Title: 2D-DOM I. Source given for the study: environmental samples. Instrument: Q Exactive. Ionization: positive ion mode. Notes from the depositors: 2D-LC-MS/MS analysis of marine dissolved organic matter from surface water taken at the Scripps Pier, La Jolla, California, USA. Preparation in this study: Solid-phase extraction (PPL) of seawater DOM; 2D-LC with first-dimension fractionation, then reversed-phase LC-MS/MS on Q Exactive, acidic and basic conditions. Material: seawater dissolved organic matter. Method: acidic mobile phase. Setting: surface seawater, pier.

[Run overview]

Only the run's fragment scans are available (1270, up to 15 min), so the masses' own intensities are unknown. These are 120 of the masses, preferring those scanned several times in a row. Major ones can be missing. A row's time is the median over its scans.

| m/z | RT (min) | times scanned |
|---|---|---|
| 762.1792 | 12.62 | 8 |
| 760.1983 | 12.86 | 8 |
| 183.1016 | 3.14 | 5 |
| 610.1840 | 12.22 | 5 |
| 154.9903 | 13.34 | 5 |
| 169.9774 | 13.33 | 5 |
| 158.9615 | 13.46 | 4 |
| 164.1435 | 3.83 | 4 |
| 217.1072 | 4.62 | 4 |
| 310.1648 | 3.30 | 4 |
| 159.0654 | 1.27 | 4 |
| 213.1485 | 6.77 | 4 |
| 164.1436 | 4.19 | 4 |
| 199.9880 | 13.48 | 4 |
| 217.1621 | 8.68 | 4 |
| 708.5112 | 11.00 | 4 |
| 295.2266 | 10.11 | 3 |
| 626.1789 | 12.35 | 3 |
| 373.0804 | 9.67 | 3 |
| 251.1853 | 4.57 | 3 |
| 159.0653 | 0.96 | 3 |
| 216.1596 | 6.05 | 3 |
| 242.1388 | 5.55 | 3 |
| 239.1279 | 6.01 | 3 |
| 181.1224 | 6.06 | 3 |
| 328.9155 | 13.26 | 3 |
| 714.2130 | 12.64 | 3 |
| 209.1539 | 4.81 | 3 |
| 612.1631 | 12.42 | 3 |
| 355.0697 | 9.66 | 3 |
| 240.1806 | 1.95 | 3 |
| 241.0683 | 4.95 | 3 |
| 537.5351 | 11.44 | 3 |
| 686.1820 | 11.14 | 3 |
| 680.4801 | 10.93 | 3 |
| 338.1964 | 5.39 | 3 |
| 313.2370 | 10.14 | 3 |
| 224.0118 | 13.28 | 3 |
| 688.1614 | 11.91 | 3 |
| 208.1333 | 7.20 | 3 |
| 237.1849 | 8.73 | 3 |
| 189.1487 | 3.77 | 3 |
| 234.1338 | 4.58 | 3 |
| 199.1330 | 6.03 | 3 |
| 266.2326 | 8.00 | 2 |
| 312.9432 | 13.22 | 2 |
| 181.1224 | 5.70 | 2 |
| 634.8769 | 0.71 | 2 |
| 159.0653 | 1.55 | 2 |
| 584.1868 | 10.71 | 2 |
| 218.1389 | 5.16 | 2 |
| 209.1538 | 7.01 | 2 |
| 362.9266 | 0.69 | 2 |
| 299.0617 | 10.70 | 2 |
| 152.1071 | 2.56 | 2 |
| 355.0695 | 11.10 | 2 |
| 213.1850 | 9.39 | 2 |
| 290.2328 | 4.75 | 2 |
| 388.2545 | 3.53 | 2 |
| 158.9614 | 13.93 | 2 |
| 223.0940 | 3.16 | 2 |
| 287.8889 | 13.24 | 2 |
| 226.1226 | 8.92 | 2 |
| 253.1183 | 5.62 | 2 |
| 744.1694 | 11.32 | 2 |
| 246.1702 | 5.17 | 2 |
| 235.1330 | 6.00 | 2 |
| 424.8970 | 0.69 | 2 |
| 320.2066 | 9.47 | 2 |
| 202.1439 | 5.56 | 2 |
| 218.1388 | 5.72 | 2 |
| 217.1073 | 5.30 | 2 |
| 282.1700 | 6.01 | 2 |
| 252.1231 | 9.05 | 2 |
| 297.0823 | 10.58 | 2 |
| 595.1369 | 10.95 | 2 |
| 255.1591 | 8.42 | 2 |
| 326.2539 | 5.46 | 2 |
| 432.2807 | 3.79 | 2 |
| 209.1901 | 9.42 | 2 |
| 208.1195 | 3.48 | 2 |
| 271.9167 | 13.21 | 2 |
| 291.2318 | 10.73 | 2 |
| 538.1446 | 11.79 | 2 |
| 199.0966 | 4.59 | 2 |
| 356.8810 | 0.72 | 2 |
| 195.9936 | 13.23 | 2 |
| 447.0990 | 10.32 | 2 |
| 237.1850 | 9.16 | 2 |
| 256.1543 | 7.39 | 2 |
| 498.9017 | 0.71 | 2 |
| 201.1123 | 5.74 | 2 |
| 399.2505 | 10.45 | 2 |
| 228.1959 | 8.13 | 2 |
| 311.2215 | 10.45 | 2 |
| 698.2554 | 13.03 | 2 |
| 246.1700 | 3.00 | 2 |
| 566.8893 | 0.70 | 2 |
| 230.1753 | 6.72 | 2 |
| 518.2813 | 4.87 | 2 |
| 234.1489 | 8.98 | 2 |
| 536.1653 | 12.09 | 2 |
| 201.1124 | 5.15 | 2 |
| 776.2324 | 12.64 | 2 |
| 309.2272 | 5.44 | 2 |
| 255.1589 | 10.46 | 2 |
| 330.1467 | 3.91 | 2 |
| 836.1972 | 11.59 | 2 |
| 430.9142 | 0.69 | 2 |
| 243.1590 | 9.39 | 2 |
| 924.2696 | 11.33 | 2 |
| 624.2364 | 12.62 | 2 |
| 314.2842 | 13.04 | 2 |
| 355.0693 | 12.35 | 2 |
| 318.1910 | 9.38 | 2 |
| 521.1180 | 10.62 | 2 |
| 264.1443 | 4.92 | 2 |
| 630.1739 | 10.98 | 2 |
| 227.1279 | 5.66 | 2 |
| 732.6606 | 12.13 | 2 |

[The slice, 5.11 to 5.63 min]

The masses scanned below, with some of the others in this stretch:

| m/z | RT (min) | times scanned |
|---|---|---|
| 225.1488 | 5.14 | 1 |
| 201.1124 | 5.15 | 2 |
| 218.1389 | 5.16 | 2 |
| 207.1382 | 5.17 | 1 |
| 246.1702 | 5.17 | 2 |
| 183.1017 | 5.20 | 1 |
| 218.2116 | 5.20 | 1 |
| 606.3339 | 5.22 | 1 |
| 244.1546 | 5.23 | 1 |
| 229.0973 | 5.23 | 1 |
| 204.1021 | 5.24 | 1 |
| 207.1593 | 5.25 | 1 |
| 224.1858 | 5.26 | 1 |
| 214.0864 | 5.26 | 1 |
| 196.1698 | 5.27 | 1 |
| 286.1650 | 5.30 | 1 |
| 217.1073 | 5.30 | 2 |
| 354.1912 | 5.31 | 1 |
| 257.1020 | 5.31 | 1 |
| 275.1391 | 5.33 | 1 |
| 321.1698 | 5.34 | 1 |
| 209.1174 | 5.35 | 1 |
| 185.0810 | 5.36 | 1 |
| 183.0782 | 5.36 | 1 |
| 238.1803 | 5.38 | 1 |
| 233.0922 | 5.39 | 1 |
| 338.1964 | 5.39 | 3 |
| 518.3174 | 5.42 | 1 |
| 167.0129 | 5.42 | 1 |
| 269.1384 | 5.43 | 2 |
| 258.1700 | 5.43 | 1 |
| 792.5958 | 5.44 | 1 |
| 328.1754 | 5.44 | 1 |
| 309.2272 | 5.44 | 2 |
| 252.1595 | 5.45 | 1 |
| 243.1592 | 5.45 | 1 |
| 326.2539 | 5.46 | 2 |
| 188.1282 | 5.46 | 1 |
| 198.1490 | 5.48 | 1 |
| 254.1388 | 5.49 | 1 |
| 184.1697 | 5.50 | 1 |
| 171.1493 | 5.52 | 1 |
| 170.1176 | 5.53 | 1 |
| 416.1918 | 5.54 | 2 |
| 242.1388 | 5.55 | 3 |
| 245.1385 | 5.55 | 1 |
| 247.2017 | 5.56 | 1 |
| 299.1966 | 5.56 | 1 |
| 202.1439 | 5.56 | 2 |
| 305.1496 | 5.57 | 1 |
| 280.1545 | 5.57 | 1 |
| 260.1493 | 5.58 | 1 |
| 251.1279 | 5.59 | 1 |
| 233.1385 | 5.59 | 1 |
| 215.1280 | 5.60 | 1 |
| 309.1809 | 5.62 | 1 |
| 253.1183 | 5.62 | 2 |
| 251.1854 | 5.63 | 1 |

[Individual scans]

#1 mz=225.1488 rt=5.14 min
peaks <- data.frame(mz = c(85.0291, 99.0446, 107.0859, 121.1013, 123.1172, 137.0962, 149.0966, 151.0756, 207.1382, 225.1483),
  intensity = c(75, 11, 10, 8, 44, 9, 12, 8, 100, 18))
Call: C13H21O3+; most likely C13H20O3 as [M+H]+. No structure assigned. (p = 0.95).
Fragment ions: 85.0291 C4H5O2+ (loss of C9H16O) | 99.0446 C5H7O2+ (loss of C8H14O) | 107.0859 C8H11+ (loss of C5H10O3) | 121.1013 C9H13+ (loss of C4H8O3) | 123.1172 C9H15+ (loss of C4H6O3) | 137.0962 C9H13O+ (loss of C4H8O2) | 149.0966 C10H13O+ (loss of C3H8O2) | 151.0756 C9H11O2+ (loss of C4H10O) | 207.1382 C13H19O2+ (loss of H2O) | 225.1483 C13H21O3+ precursor

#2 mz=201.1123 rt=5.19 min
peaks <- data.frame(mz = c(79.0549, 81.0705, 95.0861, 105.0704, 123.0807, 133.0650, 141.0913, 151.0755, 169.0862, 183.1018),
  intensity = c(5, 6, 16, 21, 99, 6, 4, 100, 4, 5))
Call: Composition C10H17O4+; not identified further. (p = 1.00).
Fragment ions: 79.0549 C6H7+ (loss of C4H10O4) | 81.0705 C6H9+ (loss of C4H8O4) | 95.0861 C7H11+ (loss of C3H6O4) | 105.0704 C8H9+ | 123.0807 C8H11O+ (loss of C2H6O3) | 133.0650 C9H9O+ | 141.0913 C8H13O2+ (loss of C2H4O2) | 151.0755 C9H11O2+ | 183.1018 C10H15O3+ (loss of H2O)

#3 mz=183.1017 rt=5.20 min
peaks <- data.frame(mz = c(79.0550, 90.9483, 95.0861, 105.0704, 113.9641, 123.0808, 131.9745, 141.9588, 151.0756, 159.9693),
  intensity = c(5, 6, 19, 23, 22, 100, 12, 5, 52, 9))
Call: C10H15O3+; most likely C10H14O3 as [M+H]+. No structure assigned. (p = 0.74).
Fragment ions: 79.0550 C6H7+ (loss of C4H8O3) | 95.0861 C7H11+ (loss of C3H4O3) | 105.0704 C8H9+ (loss of C2H6O3) | 123.0808 C8H11O+ (loss of C2H4O2) | 151.0756 C9H11O2+ (loss of CH4O)

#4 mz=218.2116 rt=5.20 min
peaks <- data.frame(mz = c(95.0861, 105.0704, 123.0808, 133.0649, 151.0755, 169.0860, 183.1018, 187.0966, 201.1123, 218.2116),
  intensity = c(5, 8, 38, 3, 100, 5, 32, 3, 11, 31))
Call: Best ion formula, uncertain: C12H28NO2+. This spectrum alone may not be enough to confirm it. Some main peaks are unassigned, so the spectrum may be mixed.

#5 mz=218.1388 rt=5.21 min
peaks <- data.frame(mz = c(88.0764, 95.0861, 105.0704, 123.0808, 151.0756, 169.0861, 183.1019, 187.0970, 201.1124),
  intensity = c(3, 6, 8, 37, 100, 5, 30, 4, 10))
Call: Composition C10H20NO4+; not identified further. (p = 1.00).
Fragment ions: 95.0861 C7H11+ (loss of C3H9NO4) | 105.0704 C8H9+ | 123.0808 C8H11O+ | 151.0756 C9H11O2+ | 169.0861 C9H13O3+ | 183.1019 C10H15O3+ (loss of H2O + NH3) | 201.1124 C10H17O4+ (loss of NH3)

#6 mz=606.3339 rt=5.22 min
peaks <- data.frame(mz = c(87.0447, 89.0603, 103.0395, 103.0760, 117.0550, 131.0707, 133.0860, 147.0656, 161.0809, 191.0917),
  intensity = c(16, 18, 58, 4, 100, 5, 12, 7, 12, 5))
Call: [M+NH4]+ of C25H48O15, probably COC(=O)COCCOCCOCCOCCOCCOCCOCCOCCOCCOCCOCC(=O)O. (p = 0.71). Likely class: Carboxylic acids and derivatives.
Chance of each structure for C25H48O15 [M+NH4]+: COC(=O)COCCOCCOCCOCCOCCOCCOCCOCCOCCOCCOCC(=O)O 0.71 | something else 0.29
Fragment ions: 87.0447 C4H7O2+ | 89.0603 C4H9O2+ | 103.0395 C4H7O3+ | 103.0760 C5H11O2+ | 117.0550 C5H9O3+ from *CCOCC(=O)OC | 131.0707 C6H11O3+ | 133.0860 C6H13O3+ | 147.0656 C6H11O4+ | 161.0809 C7H13O4+ from *CCOCCOCC(=O)OC | 191.0917 C8H15O5+

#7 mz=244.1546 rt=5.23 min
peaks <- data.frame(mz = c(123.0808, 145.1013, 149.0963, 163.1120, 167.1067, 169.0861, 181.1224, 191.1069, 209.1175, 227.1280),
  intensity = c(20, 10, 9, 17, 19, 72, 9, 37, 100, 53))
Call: C12H22NO4+; most likely C12H18O4 as [M+NH4]+. No structure assigned. (p = 0.95).
Fragment ions: 123.0808 C8H11O+ (loss of C4H11NO3) | 145.1013 C11H13+ | 149.0963 C10H13O+ | 163.1120 C11H15O+ | 167.1067 C10H15O2+ (loss of C2H7NO2) | 169.0861 C9H13O3+ (loss of C3H9NO) | 181.1224 C11H17O2+ (loss of CH5NO2) | 191.1069 C12H15O2+ (loss of 2 H2O + NH3) | 209.1175 C12H17O3+ (loss of H2O + NH3) | 227.1280 C12H19O4+ (loss of NH3)

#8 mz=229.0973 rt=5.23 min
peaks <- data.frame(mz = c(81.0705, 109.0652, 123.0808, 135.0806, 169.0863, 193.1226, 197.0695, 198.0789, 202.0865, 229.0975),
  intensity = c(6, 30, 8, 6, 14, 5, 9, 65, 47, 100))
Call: Best ion formula, uncertain: C13H13N2O2+. (p = 0.71).
Chance of each structure for C13H12N2O2 [M+H]+: 10-methoxy-5,6-dihydropyrido[2,3-b][1,4]benzoxazepine, COc1cccc2c1Oc1ncccc1NC2 0.21 | N#CC1(c2ccc([N+](=O)[O-])cc2)CC=CCC1 (in silico) 0.04 | N#CC1(c2ccc([N+](=O)[O-])cc2)C=CCCC1 (in silico) 0.03 | something else 0.72
Fragment ions: 81.0705 C6H9+ (loss of C7H4N2O2) | 109.0652 C7H9O+ (loss of C6H4N2O) | 135.0806 C9H11O+ (loss of C4H2N2O) | 198.0789 C12H10N2O+• | 202.0865 C12H12NO2+ (loss of HCN) | 229.0975 C13H13N2O2+ precursor

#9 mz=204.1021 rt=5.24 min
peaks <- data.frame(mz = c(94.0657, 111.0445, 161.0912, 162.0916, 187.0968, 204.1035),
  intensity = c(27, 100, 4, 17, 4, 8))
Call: Composition C12H14NO2+; not identified further. (p = 1.00).
Fragment ions: 94.0657 C6H8N+ (loss of C6H6O2) | 111.0445 C6H7O2+ (loss of C6H7N) | 162.0916 C10H12NO+ (loss of C2H2O) | 204.1035 C12H14NO2+ precursor

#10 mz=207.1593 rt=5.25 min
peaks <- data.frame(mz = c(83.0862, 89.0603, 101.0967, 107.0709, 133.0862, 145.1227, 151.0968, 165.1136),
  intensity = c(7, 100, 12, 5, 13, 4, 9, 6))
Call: Triethylene glycol monobutyl ether, CCCCOCCOCCOCCO; C10H22O4, [M+H]+. No standard was run. (p = 0.97). Likely class: Organooxygen compounds.
Chance of each structure for C10H22O4 [M+H]+: Triethylene glycol monobutyl ether, CCCCOCCOCCOCCO 0.97 | something else 0.03
Fragment ions: 83.0862 C6H11+ | 89.0603 C4H9O2+ from *CCOCCO | 101.0967 C6H13O+ from *CCOCCCC | 107.0709 C4H11O3+ from *OCCOCCO | 133.0862 C6H13O3+ from *CCOCCOCCO | 145.1227 C8H17O2+ from *CCOCCOCCCC | 151.0968 C6H15O4+ from *OCCOCCOCCO

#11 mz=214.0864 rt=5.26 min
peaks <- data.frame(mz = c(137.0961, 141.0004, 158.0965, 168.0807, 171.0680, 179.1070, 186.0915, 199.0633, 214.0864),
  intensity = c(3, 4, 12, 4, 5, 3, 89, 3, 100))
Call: Composition C13H12NO2+; not identified further. (p = 1.00).
Fragment ions: 158.0965 C11H12N+ (loss of C2O2) | 168.0807 C12H10N+ (loss of CH2O2) | 186.0915 C12H12NO+ (loss of CO) | 214.0864 C13H12NO2+ precursor

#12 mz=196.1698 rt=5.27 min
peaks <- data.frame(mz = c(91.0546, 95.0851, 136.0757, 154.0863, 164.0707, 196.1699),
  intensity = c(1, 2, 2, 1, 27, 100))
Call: Best ion formula, uncertain: C12H22NO+.

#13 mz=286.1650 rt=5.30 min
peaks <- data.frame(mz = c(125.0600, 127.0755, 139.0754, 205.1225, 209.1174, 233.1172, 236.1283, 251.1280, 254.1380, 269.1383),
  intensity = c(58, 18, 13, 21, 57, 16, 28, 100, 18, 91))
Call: Composition C14H24NO5+; not identified further. (p = 1.00).
Fragment ions: 125.0600 C7H9O2+ (loss of C7H15NO3) | 127.0755 C7H11O2+ (loss of C7H13NO3) | 139.0754 C8H11O2+ (loss of C6H13NO3) | 205.1225 C13H17O2+ | 209.1174 C12H17O3+ (loss of C2H7NO2) | 233.1172 C14H17O3+ (loss of 2 H2O + NH3) | 236.1283 C13H18NO3+ | 251.1280 C14H19O4+ (loss of H2O + NH3) | 269.1383 C14H21O5+ (loss of NH3)

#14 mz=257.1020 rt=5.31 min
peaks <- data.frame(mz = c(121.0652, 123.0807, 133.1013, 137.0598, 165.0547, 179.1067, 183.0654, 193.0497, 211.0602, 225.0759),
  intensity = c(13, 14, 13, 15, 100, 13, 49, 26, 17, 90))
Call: C12H17O6+; most likely C12H16O6 as [M+H]+. No structure assigned. (p = 0.94).
Fragment ions: 121.0652 C8H9O+ (loss of C4H8O5) | 123.0807 C8H11O+ (loss of C4H6O5) | 133.1013 C10H13+ (loss of C2H4O6) | 137.0598 C8H9O2+ (loss of C4H8O4) | 165.0547 C9H9O3+ (loss of C3H8O3) | 179.1067 C11H15O2+ (loss of CH2O4) | 183.0654 C9H11O4+ (loss of C3H6O2) | 193.0497 C10H9O4+ | 211.0602 C10H11O5+ (loss of C2H6O) | 225.0759 C11H13O5+ (loss of CH4O)

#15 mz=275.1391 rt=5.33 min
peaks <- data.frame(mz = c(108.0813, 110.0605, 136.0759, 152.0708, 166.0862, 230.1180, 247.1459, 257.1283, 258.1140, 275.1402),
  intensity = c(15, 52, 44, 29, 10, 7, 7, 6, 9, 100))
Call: Composition C15H19N2O3+; not identified further. (p = 0.94).
Fragment ions: 108.0813 C7H10N+ (loss of C8H9NO3) | 110.0605 C6H8NO+ (loss of C9H11NO2) | 136.0759 C8H10NO+ (loss of C7H9NO2) | 152.0708 C8H10NO2+ (loss of C7H9NO) | 166.0862 C9H12NO2+ (loss of C6H7NO) | 230.1180 C14H16NO2+ (loss of CH3NO) | 257.1283 C15H17N2O2+ (loss of H2O) | 258.1140 C15H16NO3+ (loss of NH3) | 275.1402 C15H19N2O3+ precursor

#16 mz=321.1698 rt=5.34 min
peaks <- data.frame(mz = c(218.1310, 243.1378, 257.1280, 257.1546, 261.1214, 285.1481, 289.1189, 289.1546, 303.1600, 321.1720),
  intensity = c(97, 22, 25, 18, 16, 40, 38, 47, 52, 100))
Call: Composition C18H25O5+; not identified further. (p = 0.98).
Fragment ions: 218.1310 C14H18O2+• | 243.1378 C16H19O2+ (loss of C2H6O3) | 257.1546 C17H21O2+ (loss of CH2O2 + H2O) | 285.1481 C18H21O3+ (loss of 2 H2O) | 303.1600 C18H23O4+ (loss of H2O) | 321.1720 C18H25O5+ precursor

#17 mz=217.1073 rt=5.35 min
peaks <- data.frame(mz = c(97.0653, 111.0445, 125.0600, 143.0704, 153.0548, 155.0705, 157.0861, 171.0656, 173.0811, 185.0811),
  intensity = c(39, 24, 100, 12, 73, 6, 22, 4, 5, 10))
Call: C10H17O5+; most likely C10H16O5 as [M+H]+. No structure assigned. (p = 0.99).
Chance of each structure for C10H16O5 [M+H]+: dimethyl 4-oxooctanedioate, COC(=O)CCCC(=O)CCC(=O)OC 0.06 | dimethyl 3-acetylhexanedioate, COC(=O)CCC(CC(=O)OC)C(C)=O 0.04 | something else 0.90
Fragment ions: 97.0653 C6H9O+ (loss of C4H8O4) | 111.0445 C6H7O2+ (loss of C4H10O3) | 125.0600 C7H9O2+ (loss of C3H8O3) | 143.0704 C7H11O3+ (loss of C3H6O2) | 153.0548 C8H9O3+ | 155.0705 C8H11O3+ (loss of C2H6O2) | 157.0861 C8H13O3+ (loss of C2H4O2) | 173.0811 C8H13O4+ (loss of C2H4O) | 185.0811 C9H13O4+ (loss of CH4O)

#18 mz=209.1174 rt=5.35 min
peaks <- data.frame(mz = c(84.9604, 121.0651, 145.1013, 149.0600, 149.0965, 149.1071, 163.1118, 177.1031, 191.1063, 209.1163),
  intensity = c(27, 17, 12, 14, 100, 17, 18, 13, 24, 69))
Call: Composition C12H17O3+; not identified further. May be an in-source fragment. (p = 1.00).
Fragment ions: 121.0651 C8H9O+ (loss of C4H8O2) | 145.1013 C11H13+ (loss of CH2O2 + H2O) | 149.0600 C9H9O2+ (loss of C3H8O) | 149.0965 C10H13O+ (loss of C2H4O2) | 163.1118 C11H15O+ (loss of CH2O2) | 191.1063 C12H15O2+ (loss of H2O) | 209.1163 C12H17O3+ precursor

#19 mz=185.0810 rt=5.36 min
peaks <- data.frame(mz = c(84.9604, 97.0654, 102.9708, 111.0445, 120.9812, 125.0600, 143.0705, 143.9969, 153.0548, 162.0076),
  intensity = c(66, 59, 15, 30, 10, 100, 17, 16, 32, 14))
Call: Composition C9H13O4+; not identified further. (p = 1.00).
Fragment ions: 97.0654 C6H9O+ (loss of C3H4O3) | 111.0445 C6H7O2+ (loss of C3H6O2) | 125.0600 C7H9O2+ (loss of C2H4O2) | 143.0705 C7H11O3+ (loss of C2H2O) | 153.0548 C8H9O3+ (loss of CH4O)

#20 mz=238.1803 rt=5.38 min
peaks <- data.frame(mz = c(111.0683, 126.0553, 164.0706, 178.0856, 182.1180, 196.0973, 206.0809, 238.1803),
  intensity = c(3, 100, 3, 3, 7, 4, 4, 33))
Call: C14H24NO2+; most likely C14H23NO2 as [M+H]+. No structure assigned. (p = 0.85).
Fragment ions: 126.0553 C6H8NO2+ (loss of C8H16) | 182.1180 C10H16NO2+ (loss of C4H8) | 238.1803 C14H24NO2+ precursor

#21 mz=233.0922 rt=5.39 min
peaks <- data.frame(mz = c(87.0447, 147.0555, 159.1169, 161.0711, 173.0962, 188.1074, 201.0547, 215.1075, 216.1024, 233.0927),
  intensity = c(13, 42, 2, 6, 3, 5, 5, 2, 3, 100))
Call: C12H13N2O3+; most likely C12H12N2O3 as [M+H]+. No structure assigned. (p = 0.92).
Chance of each structure for C12H12N2O3 [M+H]+: methyl 3-(4-oxoquinazolin-3-yl)propanoate, COC(=O)CCn1cnc2ccccc2c1=O 0.23 | something else 0.77
Fragment ions: 87.0447 C4H7O2+ (loss of C8H6N2O) | 147.0555 C8H7N2O+ (loss of C4H6O2) | 161.0711 C9H9N2O+ (loss of C3H4O2) | 233.0927 C12H13N2O3+ precursor

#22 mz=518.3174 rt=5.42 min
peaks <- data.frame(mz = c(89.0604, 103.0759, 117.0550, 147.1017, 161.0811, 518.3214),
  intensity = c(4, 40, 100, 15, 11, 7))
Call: Tentatively COCCOCCOCCOCCOCCOCCOCCOCCOCCOCC(=O)OC (C22H44O12, [M+NH4]+). (p = 0.64).
Chance of each structure for C22H44O12 [M+NH4]+: COCCOCCOCCOCCOCCOCCOCCOCCOCCOCC(=O)OC 0.64 | COCCOCCOCCOCCOCCOCCOCCOCCOCCOCCC(=O)O 0.14 | something else 0.22
Fragment ions: 89.0604 C4H9O2+ | 103.0759 C5H11O2+ | 117.0550 C5H9O3+ | 147.1017 C7H15O3+ | 161.0811 C7H13O4+ | 518.3214 C22H48NO12+ precursor

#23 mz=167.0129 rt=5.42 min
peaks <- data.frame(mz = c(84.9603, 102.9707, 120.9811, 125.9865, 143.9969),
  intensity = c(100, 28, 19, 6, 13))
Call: Likely inorganic or metal-containing ion. (p = 0.80)

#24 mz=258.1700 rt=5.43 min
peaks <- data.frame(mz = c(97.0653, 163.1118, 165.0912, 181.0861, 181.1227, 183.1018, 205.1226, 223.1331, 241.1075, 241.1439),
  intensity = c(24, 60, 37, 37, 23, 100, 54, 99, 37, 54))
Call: Composition C13H24NO4+; not identified further. (p = 1.00).
Fragment ions: 97.0653 C6H9O+ (loss of C7H15NO3) | 163.1118 C11H15O+ | 165.0912 C10H13O2+ | 181.0861 C10H13O3+ | 181.1227 C11H17O2+ (loss of C2H7NO2) | 183.1018 C10H15O3+ (loss of C3H9NO) | 205.1226 C13H17O2+ (loss of 2 H2O + NH3) | 223.1331 C13H19O3+ (loss of H2O + NH3) | 241.1439 C13H21O4+ (loss of NH3)

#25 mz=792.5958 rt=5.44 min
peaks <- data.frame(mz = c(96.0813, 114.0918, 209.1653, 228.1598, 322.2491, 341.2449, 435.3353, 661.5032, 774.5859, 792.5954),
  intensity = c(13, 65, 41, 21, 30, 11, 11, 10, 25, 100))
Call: Mass differences fit H2O to 774.5859. Low-mass fragments fit 114.0918 C6H12NO+, 96.0813 C6H10N+.

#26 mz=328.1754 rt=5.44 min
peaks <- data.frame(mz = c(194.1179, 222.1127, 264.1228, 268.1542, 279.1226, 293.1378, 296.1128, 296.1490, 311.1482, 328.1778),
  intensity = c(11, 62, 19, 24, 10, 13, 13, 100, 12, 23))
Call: Composition C16H26NO6+; not identified further. (p = 1.00).
Fragment ions: 194.1179 C11H16NO2+ (loss of C5H10O4) | 222.1127 C12H16NO3+ (loss of C4H10O3) | 264.1228 C14H18NO4+ | 268.1542 C14H22NO4+ (loss of C2H4O2) | 279.1226 C15H19O5+ | 293.1378 C16H21O5+ (loss of H2O + NH3) | 296.1490 C15H22NO5+ (loss of CH4O) | 311.1482 C16H23O6+ (loss of NH3) | 328.1778 C16H26NO6+ precursor

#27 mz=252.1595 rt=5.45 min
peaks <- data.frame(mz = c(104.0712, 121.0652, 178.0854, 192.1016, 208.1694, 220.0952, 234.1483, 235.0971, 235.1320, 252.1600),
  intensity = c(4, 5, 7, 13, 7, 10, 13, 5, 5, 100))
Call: Composition C14H22NO3+; not identified further. (p = 0.97).
Fragment ions: 104.0712 C4H10NO2+ (loss of C10H12O) | 121.0652 C8H9O+ (loss of C6H13NO2) | 192.1016 C11H14NO2+ (loss of C3H8O) | 208.1694 C13H22NO+ (loss of CO2) | 234.1483 C14H20NO2+ (loss of H2O) | 252.1600 C14H22NO3+ precursor

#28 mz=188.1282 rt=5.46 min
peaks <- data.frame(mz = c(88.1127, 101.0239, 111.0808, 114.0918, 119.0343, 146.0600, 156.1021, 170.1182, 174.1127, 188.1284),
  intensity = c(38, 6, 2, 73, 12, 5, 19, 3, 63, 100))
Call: C9H18NO3+; most likely C9H17NO3 as [M+H]+. No structure assigned. (p = 0.93).
Chance of each structure for C9H17NO3 [M+H]+: methyl 3-(3-methylbutylamino)-3-oxopropanoate, COC(=O)CC(=O)NCCC(C)C 0.11 | something else 0.89
Fragment ions: 88.1127 C5H14N+ (loss of C4H4O3) | 101.0239 C4H5O3+ (loss of C5H13N) | 114.0918 C6H12NO+ (loss of C3H6O2) | 156.1021 C8H14NO2+ (loss of CH4O) | 170.1182 C9H16NO2+ (loss of H2O) | 174.1127 C8H16NO3+ (loss of CH2) | 188.1284 C9H18NO3+ precursor

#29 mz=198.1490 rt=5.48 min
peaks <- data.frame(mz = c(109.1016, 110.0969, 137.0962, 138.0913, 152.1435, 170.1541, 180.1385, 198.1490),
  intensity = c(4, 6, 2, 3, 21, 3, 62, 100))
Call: Composition C11H20NO2+; not identified further. (p = 1.00).
Fragment ions: 109.1016 C8H13+ (loss of C3H7NO2) | 110.0969 C7H12N+ (loss of C4H8O2) | 138.0913 C8H12NO+ (loss of C3H8O) | 152.1435 C10H18N+ (loss of CH2O2) | 170.1541 C10H20NO+ (loss of CO) | 180.1385 C11H18NO+ (loss of H2O) | 198.1490 C11H20NO2+ precursor

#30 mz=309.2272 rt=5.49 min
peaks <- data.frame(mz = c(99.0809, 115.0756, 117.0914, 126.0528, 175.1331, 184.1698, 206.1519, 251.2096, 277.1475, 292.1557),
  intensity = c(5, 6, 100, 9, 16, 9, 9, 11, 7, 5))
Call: C15H33O6+; most likely C15H32O6 as [M+H]+. No structure assigned. (p = 0.95).
Chance of each structure for C15H32O6 [M+H]+: PPG (5), CC(O)COC(C)COC(C)COC(C)COC(C)CO 0.18 | OCCCOCCCOCCCOCCCOCCCO 0.09 | CC(O)COCC(C)OC(C)COCC(C)OC(C)CO 0.05 | something else 0.68
Fragment ions: 99.0809 C6H11O+ | 115.0756 C6H11O2+ | 117.0914 C6H13O2+ (loss of C9H20O4) | 175.1331 C9H19O3+ (loss of C6H14O3)

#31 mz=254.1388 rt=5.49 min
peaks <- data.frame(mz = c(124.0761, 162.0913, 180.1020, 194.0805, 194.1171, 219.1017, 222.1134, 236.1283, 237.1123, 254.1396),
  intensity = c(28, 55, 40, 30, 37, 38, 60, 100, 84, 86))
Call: Composition C13H20NO4+; not identified further. (p = 0.97).
Fragment ions: 124.0761 C7H10NO+ (loss of C6H10O3) | 162.0913 C10H12NO+ (loss of C3H8O3) | 180.1020 C10H14NO2+ (loss of C3H6O2) | 194.1171 C11H16NO2+ (loss of C2H4O2) | 219.1017 C13H15O3+ (loss of H2O + NH3) | 222.1134 C12H16NO3+ (loss of CH4O) | 236.1283 C13H18NO3+ (loss of H2O) | 237.1123 C13H17O4+ (loss of NH3) | 254.1396 C13H20NO4+ precursor

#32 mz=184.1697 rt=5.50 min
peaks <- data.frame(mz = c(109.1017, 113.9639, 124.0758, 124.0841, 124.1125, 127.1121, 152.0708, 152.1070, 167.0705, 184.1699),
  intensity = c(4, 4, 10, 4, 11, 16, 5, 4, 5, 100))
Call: C11H22NO+; most likely C11H21NO as [M+H]+. No structure assigned.

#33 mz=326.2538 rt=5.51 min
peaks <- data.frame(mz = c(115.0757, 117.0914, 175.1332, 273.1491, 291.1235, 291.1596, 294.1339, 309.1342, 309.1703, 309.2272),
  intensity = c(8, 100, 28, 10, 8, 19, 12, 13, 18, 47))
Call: Comes out with scan 30, and together they fit one molecule, C15H32O6, as [M+H]+ there and [M+NH4]+ here. That would make the ion C15H36NO6+.
Fragment ions: 115.0757 C6H11O2+ | 117.0914 C6H13O2+ | 175.1332 C9H19O3+ | 309.2272 C15H33O6+ (loss of NH3)

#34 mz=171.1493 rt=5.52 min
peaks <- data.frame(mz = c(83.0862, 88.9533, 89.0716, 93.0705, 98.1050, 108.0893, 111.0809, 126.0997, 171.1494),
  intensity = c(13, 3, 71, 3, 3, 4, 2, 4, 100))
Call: C9H19N2O+; most likely C9H18N2O as [M+H]+. No structure assigned. (p = 0.90).
Chance of each structure for C9H18N2O [M+H]+: 2-amino-N-cyclohexylpropanamide, CC(N)C(=O)NC1CCCCC1 0.04 | 2-(methylamino)-N-(1-methylcyclopentyl)acetamide, CNCC(=O)NC1(C)CCCC1 0.04 | 1-Cyclohexyl-3-ethylurea, CCNC(=O)NC1CCCCC1 0.04 | something else 0.88
Fragment ions: 83.0862 C6H11+ (loss of C3H8N2O) | 89.0716 C3H9N2O+ (loss of C6H10) | 93.0705 C7H9+ | 171.1494 C9H19N2O+ precursor

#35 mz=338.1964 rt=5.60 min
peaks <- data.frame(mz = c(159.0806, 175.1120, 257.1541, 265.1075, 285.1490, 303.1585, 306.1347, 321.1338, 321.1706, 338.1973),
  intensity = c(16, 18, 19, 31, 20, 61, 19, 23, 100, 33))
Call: Composition C18H28NO5+; not identified further. (p = 1.00).
Fragment ions: 159.0806 C11H11O+ (loss of C7H17NO4) | 175.1120 C12H15O+ (loss of C6H13NO4) | 257.1541 C17H21O2+ | 265.1075 C14H17O5+ (loss of C4H11N) | 285.1490 C18H21O3+ (loss of 2 H2O + NH3) | 303.1585 C18H23O4+ (loss of H2O + NH3) | 321.1706 C18H25O5+ (loss of NH3) | 338.1973 C18H28NO5+ precursor

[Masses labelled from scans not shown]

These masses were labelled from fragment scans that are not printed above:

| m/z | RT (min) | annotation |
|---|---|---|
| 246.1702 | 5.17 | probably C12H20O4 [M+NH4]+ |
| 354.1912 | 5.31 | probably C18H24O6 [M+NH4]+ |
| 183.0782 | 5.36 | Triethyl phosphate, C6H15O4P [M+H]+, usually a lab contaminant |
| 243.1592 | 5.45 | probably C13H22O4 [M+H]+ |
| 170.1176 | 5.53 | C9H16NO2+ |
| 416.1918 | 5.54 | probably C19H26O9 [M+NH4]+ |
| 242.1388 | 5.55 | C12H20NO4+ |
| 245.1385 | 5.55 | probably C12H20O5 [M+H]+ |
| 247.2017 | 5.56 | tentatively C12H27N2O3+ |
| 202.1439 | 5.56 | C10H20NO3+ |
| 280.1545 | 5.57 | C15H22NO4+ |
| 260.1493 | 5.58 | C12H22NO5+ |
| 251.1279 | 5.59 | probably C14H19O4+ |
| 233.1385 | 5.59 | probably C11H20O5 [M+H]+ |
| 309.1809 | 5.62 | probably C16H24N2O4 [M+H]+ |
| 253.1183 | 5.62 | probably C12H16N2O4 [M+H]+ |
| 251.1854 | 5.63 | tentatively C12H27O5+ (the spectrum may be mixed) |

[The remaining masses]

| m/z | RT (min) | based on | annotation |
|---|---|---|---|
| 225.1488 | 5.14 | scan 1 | probably C13H20O3 [M+H]+ |
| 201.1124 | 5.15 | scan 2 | C10H17O4+ |
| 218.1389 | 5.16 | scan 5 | C10H20NO4+ |
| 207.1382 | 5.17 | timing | probably [M+H-H2O]+ of the molecule that gives 225.1488 (C13H20O3) |
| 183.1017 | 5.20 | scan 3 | probably C10H14O3 [M+H]+ |
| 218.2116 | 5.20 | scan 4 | tentatively C12H28NO2+ (the spectrum may be mixed) |
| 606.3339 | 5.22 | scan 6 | likely COC(=O)COCCOCCOCCOCCOCCOCCOCCOCCOCCOCCOCC(=O)O, C25H48O15 [M+NH4]+, usually a lab contaminant |
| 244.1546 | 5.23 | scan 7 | probably C12H18O4 [M+NH4]+ |
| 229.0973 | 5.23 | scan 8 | tentatively C13H13N2O2+ |
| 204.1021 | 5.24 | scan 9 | C12H14NO2+ |
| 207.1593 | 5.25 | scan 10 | Triethylene glycol monobutyl ether, C10H22O4 [M+H]+, usually a lab contaminant |
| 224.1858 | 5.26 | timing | probably [M+NH4]+ of the molecule that gives 207.1593 (Triethylene glycol monobutyl ether), usually a lab contaminant |
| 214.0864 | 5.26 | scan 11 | C13H12NO2+ |
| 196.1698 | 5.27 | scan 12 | tentatively C12H22NO+ |
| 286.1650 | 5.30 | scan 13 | C14H24NO5+ |
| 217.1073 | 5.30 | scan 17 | probably C10H16O5 [M+H]+ |
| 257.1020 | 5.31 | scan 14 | probably C12H16O6 [M+H]+ |
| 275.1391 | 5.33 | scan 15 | C15H19N2O3+ |
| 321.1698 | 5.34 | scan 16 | C18H25O5+ |
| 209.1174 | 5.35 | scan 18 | C12H17O3+ |
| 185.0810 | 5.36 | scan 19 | C9H13O4+ |
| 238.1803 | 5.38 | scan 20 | probably C14H23NO2 [M+H]+ |
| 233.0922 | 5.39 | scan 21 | probably C12H12N2O3 [M+H]+ |
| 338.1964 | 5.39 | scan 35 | C18H28NO5+ |
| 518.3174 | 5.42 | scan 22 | tentatively COCCOCCOCCOCCOCCOCCOCCOCCOCCOCC(=O)OC, C22H44O12 [M+NH4]+, usually a lab contaminant |
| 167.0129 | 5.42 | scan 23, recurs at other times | probably an inorganic or metal-containing ion (perhaps background, or a peak's tail) |
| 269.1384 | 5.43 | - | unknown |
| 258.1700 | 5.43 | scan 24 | C13H24NO4+ |
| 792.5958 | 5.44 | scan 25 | unknown |
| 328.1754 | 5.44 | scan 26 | C16H26NO6+ |
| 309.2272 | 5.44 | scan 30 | probably C15H32O6 [M+H]+ |
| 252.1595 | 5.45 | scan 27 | C14H22NO3+ |
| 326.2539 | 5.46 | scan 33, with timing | probably [M+NH4]+ of the molecule that gives 309.2272 (C15H32O6) |
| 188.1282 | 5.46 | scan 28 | probably C9H17NO3 [M+H]+ |
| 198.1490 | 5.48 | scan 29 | C11H20NO2+ |
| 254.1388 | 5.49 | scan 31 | C13H20NO4+ |
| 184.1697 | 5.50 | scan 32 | probably C11H21NO [M+H]+ |
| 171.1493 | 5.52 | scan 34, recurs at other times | probably C9H18N2O [M+H]+ (perhaps background, or a peak's tail) |
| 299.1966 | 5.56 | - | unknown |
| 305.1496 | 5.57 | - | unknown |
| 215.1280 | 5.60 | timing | probably [M+H-H2O]+ of the molecule that gives 233.1385 (C11H20O5) |

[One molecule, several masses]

- At 5.14 min, 2 masses probably come from one molecule, C13H20O3: 225.1488 [M+H]+ and 207.1382 [M+H-H2O]+.
- At 5.25 min, 2 masses probably come from one molecule, Triethylene glycol monobutyl ether (C10H22O4), usually a lab contaminant: 207.1593 [M+H]+ and 224.1858 [M+NH4]+.
- At 5.44 min, 2 masses probably come from one molecule, C15H32O6: 309.2272 [M+H]+ and 326.2539 [M+NH4]+.
- At 5.59 min, 2 masses probably come from one molecule, C11H20O5: 233.1385 [M+H]+ and 215.1280 [M+H-H2O]+.